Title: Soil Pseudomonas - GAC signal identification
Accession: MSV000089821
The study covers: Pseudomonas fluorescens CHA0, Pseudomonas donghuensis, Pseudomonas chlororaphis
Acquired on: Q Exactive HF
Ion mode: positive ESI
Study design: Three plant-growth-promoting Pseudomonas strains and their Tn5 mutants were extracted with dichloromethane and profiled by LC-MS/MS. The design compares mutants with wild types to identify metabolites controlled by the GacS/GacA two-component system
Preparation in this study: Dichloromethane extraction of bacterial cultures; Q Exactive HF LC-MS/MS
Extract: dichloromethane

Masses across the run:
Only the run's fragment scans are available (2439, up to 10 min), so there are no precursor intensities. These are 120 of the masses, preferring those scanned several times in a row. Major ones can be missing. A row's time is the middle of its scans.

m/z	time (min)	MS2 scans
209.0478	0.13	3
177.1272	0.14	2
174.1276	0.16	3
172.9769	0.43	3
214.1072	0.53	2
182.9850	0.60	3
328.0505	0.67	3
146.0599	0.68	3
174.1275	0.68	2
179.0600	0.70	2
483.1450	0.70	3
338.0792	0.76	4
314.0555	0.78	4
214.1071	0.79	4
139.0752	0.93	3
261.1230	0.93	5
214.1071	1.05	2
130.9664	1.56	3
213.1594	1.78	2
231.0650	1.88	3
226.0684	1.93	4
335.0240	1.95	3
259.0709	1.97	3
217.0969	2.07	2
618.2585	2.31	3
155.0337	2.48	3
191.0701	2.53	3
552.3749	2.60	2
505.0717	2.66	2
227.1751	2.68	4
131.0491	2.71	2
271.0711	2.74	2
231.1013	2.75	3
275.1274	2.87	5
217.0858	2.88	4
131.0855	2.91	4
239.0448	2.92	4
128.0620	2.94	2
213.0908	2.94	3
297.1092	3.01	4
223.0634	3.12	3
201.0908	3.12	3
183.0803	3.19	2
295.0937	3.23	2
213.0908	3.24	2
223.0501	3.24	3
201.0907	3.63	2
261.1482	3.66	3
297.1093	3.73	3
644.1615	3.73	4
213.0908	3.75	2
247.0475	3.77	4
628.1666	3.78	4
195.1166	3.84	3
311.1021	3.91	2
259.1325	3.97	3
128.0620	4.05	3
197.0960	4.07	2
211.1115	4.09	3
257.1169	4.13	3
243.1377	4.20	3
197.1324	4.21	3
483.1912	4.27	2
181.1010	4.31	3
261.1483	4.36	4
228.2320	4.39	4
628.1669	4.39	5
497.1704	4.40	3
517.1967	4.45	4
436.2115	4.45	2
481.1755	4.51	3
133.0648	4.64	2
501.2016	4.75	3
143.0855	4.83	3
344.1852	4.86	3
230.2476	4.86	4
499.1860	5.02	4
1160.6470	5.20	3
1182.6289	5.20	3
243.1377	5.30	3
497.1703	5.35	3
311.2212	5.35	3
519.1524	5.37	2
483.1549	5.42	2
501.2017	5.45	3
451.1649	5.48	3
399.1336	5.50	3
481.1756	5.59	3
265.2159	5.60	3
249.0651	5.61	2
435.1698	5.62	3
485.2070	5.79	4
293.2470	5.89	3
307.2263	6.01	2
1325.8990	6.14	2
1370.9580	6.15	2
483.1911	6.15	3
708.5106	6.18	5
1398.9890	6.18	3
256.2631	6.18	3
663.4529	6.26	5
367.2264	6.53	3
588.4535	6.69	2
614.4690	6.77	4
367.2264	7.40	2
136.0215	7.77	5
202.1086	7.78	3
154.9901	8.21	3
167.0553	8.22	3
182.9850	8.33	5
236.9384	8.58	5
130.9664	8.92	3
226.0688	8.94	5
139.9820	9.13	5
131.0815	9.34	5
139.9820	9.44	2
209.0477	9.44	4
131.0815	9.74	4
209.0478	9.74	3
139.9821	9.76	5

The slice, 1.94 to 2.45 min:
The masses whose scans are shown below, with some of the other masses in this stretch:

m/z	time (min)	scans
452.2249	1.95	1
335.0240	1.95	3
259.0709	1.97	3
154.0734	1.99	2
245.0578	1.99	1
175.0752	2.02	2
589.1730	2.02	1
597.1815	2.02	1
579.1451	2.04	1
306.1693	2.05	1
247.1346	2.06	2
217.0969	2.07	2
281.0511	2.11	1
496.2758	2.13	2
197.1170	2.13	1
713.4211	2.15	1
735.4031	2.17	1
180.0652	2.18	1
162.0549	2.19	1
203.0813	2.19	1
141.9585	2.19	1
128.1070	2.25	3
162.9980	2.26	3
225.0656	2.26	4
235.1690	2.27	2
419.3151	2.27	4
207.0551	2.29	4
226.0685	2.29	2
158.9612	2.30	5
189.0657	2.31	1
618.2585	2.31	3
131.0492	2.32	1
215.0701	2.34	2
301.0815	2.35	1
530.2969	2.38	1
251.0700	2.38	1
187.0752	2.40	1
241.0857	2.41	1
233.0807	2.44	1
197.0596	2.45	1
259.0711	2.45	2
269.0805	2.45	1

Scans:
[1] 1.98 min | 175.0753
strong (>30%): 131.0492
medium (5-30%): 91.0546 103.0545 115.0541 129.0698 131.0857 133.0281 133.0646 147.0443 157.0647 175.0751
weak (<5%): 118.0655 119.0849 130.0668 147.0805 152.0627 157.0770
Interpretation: Ion formula C11H11O2+; adduct and structure open.
Peak assignments: 91.0546: C7H7+ loss of C4H4O2 | 103.0545: C8H7+ loss of C3H4O2 | 115.0541: C9H7+ loss of C2H4O2 | 129.0698: C10H9+ loss of CH2O2 | 131.0492: C9H7O+ loss of C2H4O | 131.0857: C10H11+ loss of CO2 | 133.0281: C8H5O2+ loss of C3H6 | 133.0646: C9H9O+ loss of C2H2O | 147.0443: C9H7O2+ loss of C2H4 | 157.0647: C11H9O+ loss of H2O | 175.0751: precursor

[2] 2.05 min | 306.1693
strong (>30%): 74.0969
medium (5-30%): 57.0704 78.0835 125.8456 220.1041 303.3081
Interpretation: Tentative composition C17H24NO4+.
Peak assignments: 57.0704: C4H9+ | 74.0969: C4H12N+

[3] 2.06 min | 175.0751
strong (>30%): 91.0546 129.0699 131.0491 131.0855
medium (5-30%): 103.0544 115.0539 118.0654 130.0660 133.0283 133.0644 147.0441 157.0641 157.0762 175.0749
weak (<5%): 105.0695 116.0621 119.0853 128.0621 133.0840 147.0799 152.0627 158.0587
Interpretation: Ion formula C11H11O2+; adduct and structure open.
Peak assignments: 91.0546: C7H7+ loss of C4H4O2 | 103.0544: C8H7+ loss of C3H4O2 | 115.0539: C9H7+ loss of C2H4O2 | 119.0853: C9H11+ loss of C2O2 | 129.0699: C10H9+ loss of CH2O2 | 131.0491: C9H7O+ loss of C2H4O | 131.0855: C10H11+ loss of CO2 | 133.0283: C8H5O2+ loss of C3H6 | 133.0644: C9H9O+ loss of C2H2O | 147.0441: C9H7O2+ loss of C2H4 | 147.0799: C10H11O+ loss of CO | 157.0641: C11H9O+ loss of H2O | 175.0749: precursor

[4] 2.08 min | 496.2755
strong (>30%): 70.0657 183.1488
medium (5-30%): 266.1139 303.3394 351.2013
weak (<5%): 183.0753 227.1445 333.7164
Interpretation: Ion C23H38N5O7+, likely [M+H]+ of C23H37N5O7; structure open. Class: Polypeptides.
Structure candidates for C23H37N5O7 [M+H]+, most likely first: CCC(C)C(NC(=O)C1CCCN1C(=O)CNC(=O)C1CCC(=O)N1)C(=O)NC(C(=O)O)C(C)C (in silico) 0.08 | CC(C)CC(NC(=O)C1CCCN1C(=O)CNC(=O)C1CCC(=O)N1)C(=O)NC(C(=O)O)C(C)C (in silico) 0.06 | none of these 0.86
Peak assignments: 70.0657: C4H8N+ | 183.1488: C10H19N2O+ | 266.1139: C12H16N3O4+

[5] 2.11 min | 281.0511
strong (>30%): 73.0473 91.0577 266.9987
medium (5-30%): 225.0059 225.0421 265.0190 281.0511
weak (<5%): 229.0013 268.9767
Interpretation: Likely siloxane background ion.

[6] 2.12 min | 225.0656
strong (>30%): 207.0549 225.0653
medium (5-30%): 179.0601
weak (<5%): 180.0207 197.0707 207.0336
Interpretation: [M+H]+ of C13H8N2O2, probably phenazine-1-carboxylic acid, O=C(O)c1cccc2nc3ccccc3nc12. Class: Diazanaphthalenes.
Structure candidates for C13H8N2O2 [M+H]+, most likely first: phenazine-1-carboxylic acid, O=C(O)c1cccc2nc3ccccc3nc12 0.90 | none of these 0.10
Peak assignments: 179.0601: C12H7N2+ loss of CH2O2 | 197.0707: C12H9N2O+ loss of CO | 207.0549: C13H7N2O+ loss of H2O | 225.0653: precursor

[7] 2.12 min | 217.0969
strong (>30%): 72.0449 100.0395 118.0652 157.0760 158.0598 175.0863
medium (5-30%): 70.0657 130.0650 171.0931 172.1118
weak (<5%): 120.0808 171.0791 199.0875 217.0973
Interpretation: [M+H]+ of C12H12N2O2, probably N-Acetyl-beta-oxotryptamine, CC(=O)NCC(=O)c1c[nH]c2ccccc12. Class: Indoles and derivatives.
Structure candidates for C12H12N2O2 [M+H]+, most likely first: N-Acetyl-beta-oxotryptamine, CC(=O)NCC(=O)c1c[nH]c2ccccc12 0.70 | N-[(1S)-1-(1H-indol-3-yl)-2-oxoethyl]acetamide, CC(=O)NC(C=O)c1c[nH]c2ccccc12 0.04 | none of these 0.26
Peak assignments: 70.0657: C4H8N+ loss of C8H5NO2 | 72.0449: C3H6NO+ loss of C9H7NO | 100.0395: C4H6NO2+ (piece *C(=O)CNC(C)=O) | 118.0652: C8H8N+ (piece *c1c[nH]c2ccccc12) | 120.0808: C8H10N+ loss of C4H3NO2 | 130.0650: C9H8N+ indolylmethyl (quinolinium) | 157.0760: C10H9N2+ loss of C2H4O2 | 158.0598: C10H8NO+ (piece *CC(=O)c1c[nH]c2ccccc12) | 175.0863: C10H11N2O+ loss of C2H2O | 199.0875: C12H11N2O+ loss of H2O | 217.0973: precursor

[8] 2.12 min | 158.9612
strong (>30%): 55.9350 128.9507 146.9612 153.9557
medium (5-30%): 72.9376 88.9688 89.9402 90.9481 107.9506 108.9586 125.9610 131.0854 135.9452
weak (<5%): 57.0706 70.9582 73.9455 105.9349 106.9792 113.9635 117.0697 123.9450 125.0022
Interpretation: Likely inorganic or metal-containing ion.

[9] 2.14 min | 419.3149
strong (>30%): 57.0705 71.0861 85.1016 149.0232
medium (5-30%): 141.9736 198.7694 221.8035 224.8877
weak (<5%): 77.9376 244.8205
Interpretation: Ion C26H43O4+, likely [M+H]+ of C26H42O4; structure open. Class: Benzene and substituted derivatives.
Peak assignments: 57.0705: C4H9+ | 71.0861: C5H11+ | 85.1016: C6H13+ | 149.0232: C8H5O3+

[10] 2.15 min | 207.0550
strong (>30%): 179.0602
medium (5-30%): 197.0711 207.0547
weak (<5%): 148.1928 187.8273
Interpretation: Ion formula C13H7N2O+; adduct and structure open.
Peak assignments: 179.0602: C12H7N2+ loss of CO | 207.0547: precursor

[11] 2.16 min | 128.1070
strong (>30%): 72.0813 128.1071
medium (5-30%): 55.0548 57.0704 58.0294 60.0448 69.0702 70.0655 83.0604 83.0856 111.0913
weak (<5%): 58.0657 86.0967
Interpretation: Ion formula C7H14NO+; adduct and structure open.
Peak assignments: 55.0548: C4H7+ loss of C3H7NO | 57.0704: C4H9+ loss of C3H5NO | 58.0294: C2H4NO+ loss of C5H10 | 58.0657: C3H8N+ loss of C4H6O | 60.0448: C2H6NO+ loss of C5H8 | 69.0702: C5H9+ loss of C2H5NO | 70.0655: C4H8N+ loss of C3H6O | 72.0813: C4H10N+ loss of C3H4O | 83.0856: C6H11+ loss of CH3NO | 86.0967: C5H12N+ loss of C2H2O | 128.1071: precursor

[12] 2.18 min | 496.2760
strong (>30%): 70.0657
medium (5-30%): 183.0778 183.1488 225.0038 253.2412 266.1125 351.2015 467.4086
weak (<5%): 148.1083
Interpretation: Ion C23H38N5O7+, likely [M+H]+ of C23H37N5O7; structure open. Class: Polypeptides.
Structure candidates for C23H37N5O7 [M+H]+, most likely first: CCC(C)C(NC(=O)C1CCCN1C(=O)CNC(=O)C1CCC(=O)N1)C(=O)NC(C(=O)O)C(C)C (in silico) 0.08 | CC(C)CC(NC(=O)C1CCCN1C(=O)CNC(=O)C1CCC(=O)N1)C(=O)NC(C(=O)O)C(C)C (in silico) 0.06 | none of these 0.86
Peak assignments: 70.0657: C4H8N+ | 148.1083: C5H14N3O2+ | 183.1488: C10H19N2O+ | 225.0038: C9H5O7+

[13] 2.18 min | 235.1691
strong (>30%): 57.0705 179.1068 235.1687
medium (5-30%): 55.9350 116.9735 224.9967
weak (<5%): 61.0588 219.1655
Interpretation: [M+H]+ of C15H22O2; best candidate, uncertain: 3,5-Ditert-butyl-4-hydroxybenzaldehyde, CC(C)(C)c1cc(C=O)cc(C(C)(C)C)c1O.
Structure candidates for C15H22O2 [M+H]+, most likely first: 3,5-Ditert-butyl-4-hydroxybenzaldehyde, CC(C)(C)c1cc(C=O)cc(C(C)(C)C)c1O 0.52 | 3,5-Di-tert-butylsalicylaldehyde, CC(C)(C)c1cc(C=O)c(O)c(C(C)(C)C)c1 0.04 | none of these 0.44
Peak assignments: 57.0705: C4H9+ loss of C11H14O2 | 179.1068: C11H15O2+ loss of C4H8 | 235.1687: precursor

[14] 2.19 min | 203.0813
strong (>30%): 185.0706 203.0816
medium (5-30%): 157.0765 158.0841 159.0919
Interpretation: Ion C11H11N2O2+, likely [M+H]+ of C11H10N2O2; structure open.
Peak assignments: 157.0765: C10H9N2+ loss of CH2O2 | 158.0841: C10H10N2+• | 159.0919: C10H11N2+ loss of CO2 | 185.0706: C11H9N2O+ loss of H2O | 203.0816: precursor

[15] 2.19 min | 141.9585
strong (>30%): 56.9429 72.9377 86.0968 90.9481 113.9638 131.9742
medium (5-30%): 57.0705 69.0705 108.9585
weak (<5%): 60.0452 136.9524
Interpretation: Likely inorganic or metal-containing ion.

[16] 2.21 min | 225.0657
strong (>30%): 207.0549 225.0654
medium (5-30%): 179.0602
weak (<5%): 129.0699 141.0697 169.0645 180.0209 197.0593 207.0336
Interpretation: [M+H]+ of C13H8N2O2, probably phenazine-1-carboxylic acid, O=C(O)c1cccc2nc3ccccc3nc12.
Structure candidates for C13H8N2O2 [M+H]+, most likely first: phenazine-1-carboxylic acid, O=C(O)c1cccc2nc3ccccc3nc12 0.87 | none of these 0.13
Peak assignments: 129.0699: C10H9+ loss of C3N2O2 | 141.0697: C11H9+ loss of C2N2O2 | 169.0645: C12H9O+ loss of CN2O | 179.0602: C12H7N2+ loss of CH2O2 | 207.0549: C13H7N2O+ loss of H2O | 225.0654: precursor

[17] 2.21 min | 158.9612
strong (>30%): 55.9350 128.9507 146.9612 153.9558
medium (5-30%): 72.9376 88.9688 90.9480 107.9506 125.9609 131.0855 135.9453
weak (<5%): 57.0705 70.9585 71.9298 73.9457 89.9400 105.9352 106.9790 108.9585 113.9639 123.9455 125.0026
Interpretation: Likely inorganic or metal-containing ion.

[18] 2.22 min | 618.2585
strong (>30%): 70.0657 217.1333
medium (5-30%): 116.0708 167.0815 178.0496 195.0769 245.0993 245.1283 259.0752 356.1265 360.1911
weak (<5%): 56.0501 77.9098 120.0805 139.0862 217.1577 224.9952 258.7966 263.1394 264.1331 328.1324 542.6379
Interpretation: Ion C29H40N5O8S+, likely [M+H]+ of C29H39N5O8S; structure open. Class: Polypeptides.
Structure candidates for C29H39N5O8S [M+H]+, most likely first: CS(=O)CCC(NC(=O)C1CCC(=O)N1)C(=O)N1CCCC1C(=O)NC(Cc1ccccc1)C(=O)N1CCCC1C(=O)O (in silico) 0.15 | none of these 0.85
Peak assignments: 70.0657: C4H8N+ | 116.0708: C5H10NO2+ | 167.0815: C8H11N2O2+ | 178.0496: C9H8NO3+ | 195.0769: C9H11N2O3+ | 217.1333: C13H17N2O+ | 245.0993: C15H17OS+ | 245.1283: C14H17N2O2+

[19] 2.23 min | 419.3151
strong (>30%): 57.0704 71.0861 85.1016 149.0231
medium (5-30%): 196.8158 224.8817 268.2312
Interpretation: Ion C26H43O4+, likely [M+H]+ of C26H42O4; structure open. Class: Benzene and substituted derivatives.
Peak assignments: 57.0704: C4H9+ | 71.0861: C5H11+ | 85.1016: C6H13+ | 149.0231: C8H5O3+

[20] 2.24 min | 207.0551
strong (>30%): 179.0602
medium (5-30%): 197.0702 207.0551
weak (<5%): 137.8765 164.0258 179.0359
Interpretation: Ion C13H7N2O+, likely [M+H]+ of C13H6N2O; structure open.
Structure candidates, most likely first: phenazine-1-carboxylic acid, O=C(O)c1cccc2nc3ccccc3nc12 as [M+H-H2O]+ 0.11 | 3-(diisocyanomethylidene)-2-methylideneinden-1-one, [C-]#[N+]C([N+]#[C-])=C1C(=C)C(=O)c2ccccc21 as [M+H]+ 0.05 | none of these 0.84
Peak assignments: 179.0602: C12H7N2+ loss of CO | 207.0551: precursor

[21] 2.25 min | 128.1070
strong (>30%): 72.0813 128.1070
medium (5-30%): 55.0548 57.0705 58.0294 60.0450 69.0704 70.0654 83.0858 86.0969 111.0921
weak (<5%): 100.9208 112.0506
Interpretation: Ion formula C7H14NO+; adduct and structure open.
Peak assignments: 55.0548: C4H7+ loss of C3H7NO | 57.0705: C4H9+ loss of C3H5NO | 58.0294: C2H4NO+ loss of C5H10 | 60.0450: C2H6NO+ loss of C5H8 | 69.0704: C5H9+ loss of C2H5NO | 70.0654: C4H8N+ loss of C3H6O | 72.0813: C4H10N+ loss of C3H4O | 83.0858: C6H11+ loss of CH3NO | 86.0969: C5H12N+ loss of C2H2O | 128.1070: precursor

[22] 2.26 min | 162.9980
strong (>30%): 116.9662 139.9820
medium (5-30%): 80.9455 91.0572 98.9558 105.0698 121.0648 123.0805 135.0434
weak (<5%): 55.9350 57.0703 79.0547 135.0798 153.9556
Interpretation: Likely inorganic or metal-containing ion.

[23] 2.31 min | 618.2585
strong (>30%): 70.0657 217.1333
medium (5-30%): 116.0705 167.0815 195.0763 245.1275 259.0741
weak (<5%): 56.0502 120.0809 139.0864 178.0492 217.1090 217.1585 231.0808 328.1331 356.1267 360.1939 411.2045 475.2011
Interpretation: Ion C29H40N5O8S+, likely [M+H]+ of C29H39N5O8S; structure open. Class: Polypeptides.
Structure candidates for C29H39N5O8S [M+H]+, most likely first: CS(=O)CCC(NC(=O)C1CCC(=O)N1)C(=O)N1CCCC1C(=O)NC(Cc1ccccc1)C(=O)N1CCCC1C(=O)O (in silico) 0.15 | none of these 0.85
Peak assignments: 70.0657: C4H8N+ | 116.0705: C5H10NO2+ | 167.0815: C8H11N2O2+ | 195.0763: C9H11N2O3+ | 217.1333: C13H17N2O+ | 245.1275: C12H15N5O+•

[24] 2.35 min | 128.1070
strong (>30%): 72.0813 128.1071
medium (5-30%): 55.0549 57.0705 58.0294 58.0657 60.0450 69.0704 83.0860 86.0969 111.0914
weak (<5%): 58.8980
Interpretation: Ion formula C7H14NO+; adduct and structure open.
Peak assignments: 55.0549: C4H7+ loss of C3H7NO | 57.0705: C4H9+ loss of C3H5NO | 58.0294: C2H4NO+ loss of C5H10 | 58.0657: C3H8N+ loss of C4H6O | 60.0450: C2H6NO+ loss of C5H8 | 69.0704: C5H9+ loss of C2H5NO | 72.0813: C4H10N+ loss of C3H4O | 83.0860: C6H11+ loss of CH3NO | 86.0969: C5H12N+ loss of C2H2O | 128.1071: precursor

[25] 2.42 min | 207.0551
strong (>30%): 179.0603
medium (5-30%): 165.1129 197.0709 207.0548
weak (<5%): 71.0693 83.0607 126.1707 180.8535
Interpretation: phenazine-1-carboxylic acid, O=C(O)c1cccc2nc3ccccc3nc12; C13H8N2O2, [M+H-H2O]+. No standard was run.
Structure candidates for C13H8N2O2 [M+H-H2O]+, most likely first: phenazine-1-carboxylic acid, O=C(O)c1cccc2nc3ccccc3nc12 0.96 | none of these 0.04
Peak assignments: 179.0603: C12H7N2+ loss of CO | 207.0548: precursor

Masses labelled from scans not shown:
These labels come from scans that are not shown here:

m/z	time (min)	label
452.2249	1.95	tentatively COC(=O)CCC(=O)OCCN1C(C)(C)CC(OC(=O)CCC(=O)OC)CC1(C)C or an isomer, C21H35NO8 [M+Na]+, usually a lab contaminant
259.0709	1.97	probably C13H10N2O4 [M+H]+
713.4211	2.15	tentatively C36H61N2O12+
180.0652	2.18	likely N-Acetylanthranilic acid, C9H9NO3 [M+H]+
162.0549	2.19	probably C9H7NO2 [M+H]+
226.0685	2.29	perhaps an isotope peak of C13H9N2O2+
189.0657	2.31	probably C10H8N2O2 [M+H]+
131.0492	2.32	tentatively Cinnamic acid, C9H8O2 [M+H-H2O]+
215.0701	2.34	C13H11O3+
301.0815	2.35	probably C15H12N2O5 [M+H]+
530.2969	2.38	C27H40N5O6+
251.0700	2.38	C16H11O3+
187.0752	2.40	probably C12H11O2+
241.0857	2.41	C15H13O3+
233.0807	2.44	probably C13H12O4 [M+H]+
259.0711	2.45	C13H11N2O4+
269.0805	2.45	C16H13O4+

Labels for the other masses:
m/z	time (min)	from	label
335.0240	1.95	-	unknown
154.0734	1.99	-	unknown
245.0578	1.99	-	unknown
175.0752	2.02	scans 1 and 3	C11H11O2+
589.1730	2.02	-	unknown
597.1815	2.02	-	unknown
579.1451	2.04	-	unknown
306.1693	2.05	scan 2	tentatively C17H24NO4+
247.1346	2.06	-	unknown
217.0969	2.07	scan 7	likely N-Acetyl-beta-oxotryptamine, C12H12N2O2 [M+H]+
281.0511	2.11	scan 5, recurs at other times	probably a siloxane background ion (perhaps background, or a peak's tail)
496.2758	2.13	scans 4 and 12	probably C23H37N5O7 [M+H]+
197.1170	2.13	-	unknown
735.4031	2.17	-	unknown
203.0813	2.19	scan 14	probably C11H10N2O2 [M+H]+
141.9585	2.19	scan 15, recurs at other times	probably an inorganic or metal-containing ion (perhaps background, or a peak's tail)
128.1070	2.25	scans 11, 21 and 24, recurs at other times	C7H14NO+ (perhaps background, or a peak's tail)
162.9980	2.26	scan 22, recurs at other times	probably an inorganic or metal-containing ion (perhaps background, or a peak's tail)
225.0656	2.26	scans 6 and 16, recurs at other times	likely phenazine-1-carboxylic acid, C13H8N2O2 [M+H]+ (perhaps background, or a peak's tail)
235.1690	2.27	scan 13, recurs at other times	tentatively 3,5-Ditert-butyl-4-hydroxybenzaldehyde, C15H22O2 [M+H]+, usually a lab contaminant (perhaps background, or a peak's tail)
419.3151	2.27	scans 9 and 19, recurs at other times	probably C26H42O4 [M+H]+ (perhaps background, or a peak's tail)
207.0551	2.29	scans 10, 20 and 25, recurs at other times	phenazine-1-carboxylic acid, C13H8N2O2 [M+H-H2O]+ (perhaps background, or a peak's tail)
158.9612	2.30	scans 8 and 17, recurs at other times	probably an inorganic or metal-containing ion (perhaps background, or a peak's tail)
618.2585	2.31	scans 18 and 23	probably C29H39N5O8S [M+H]+
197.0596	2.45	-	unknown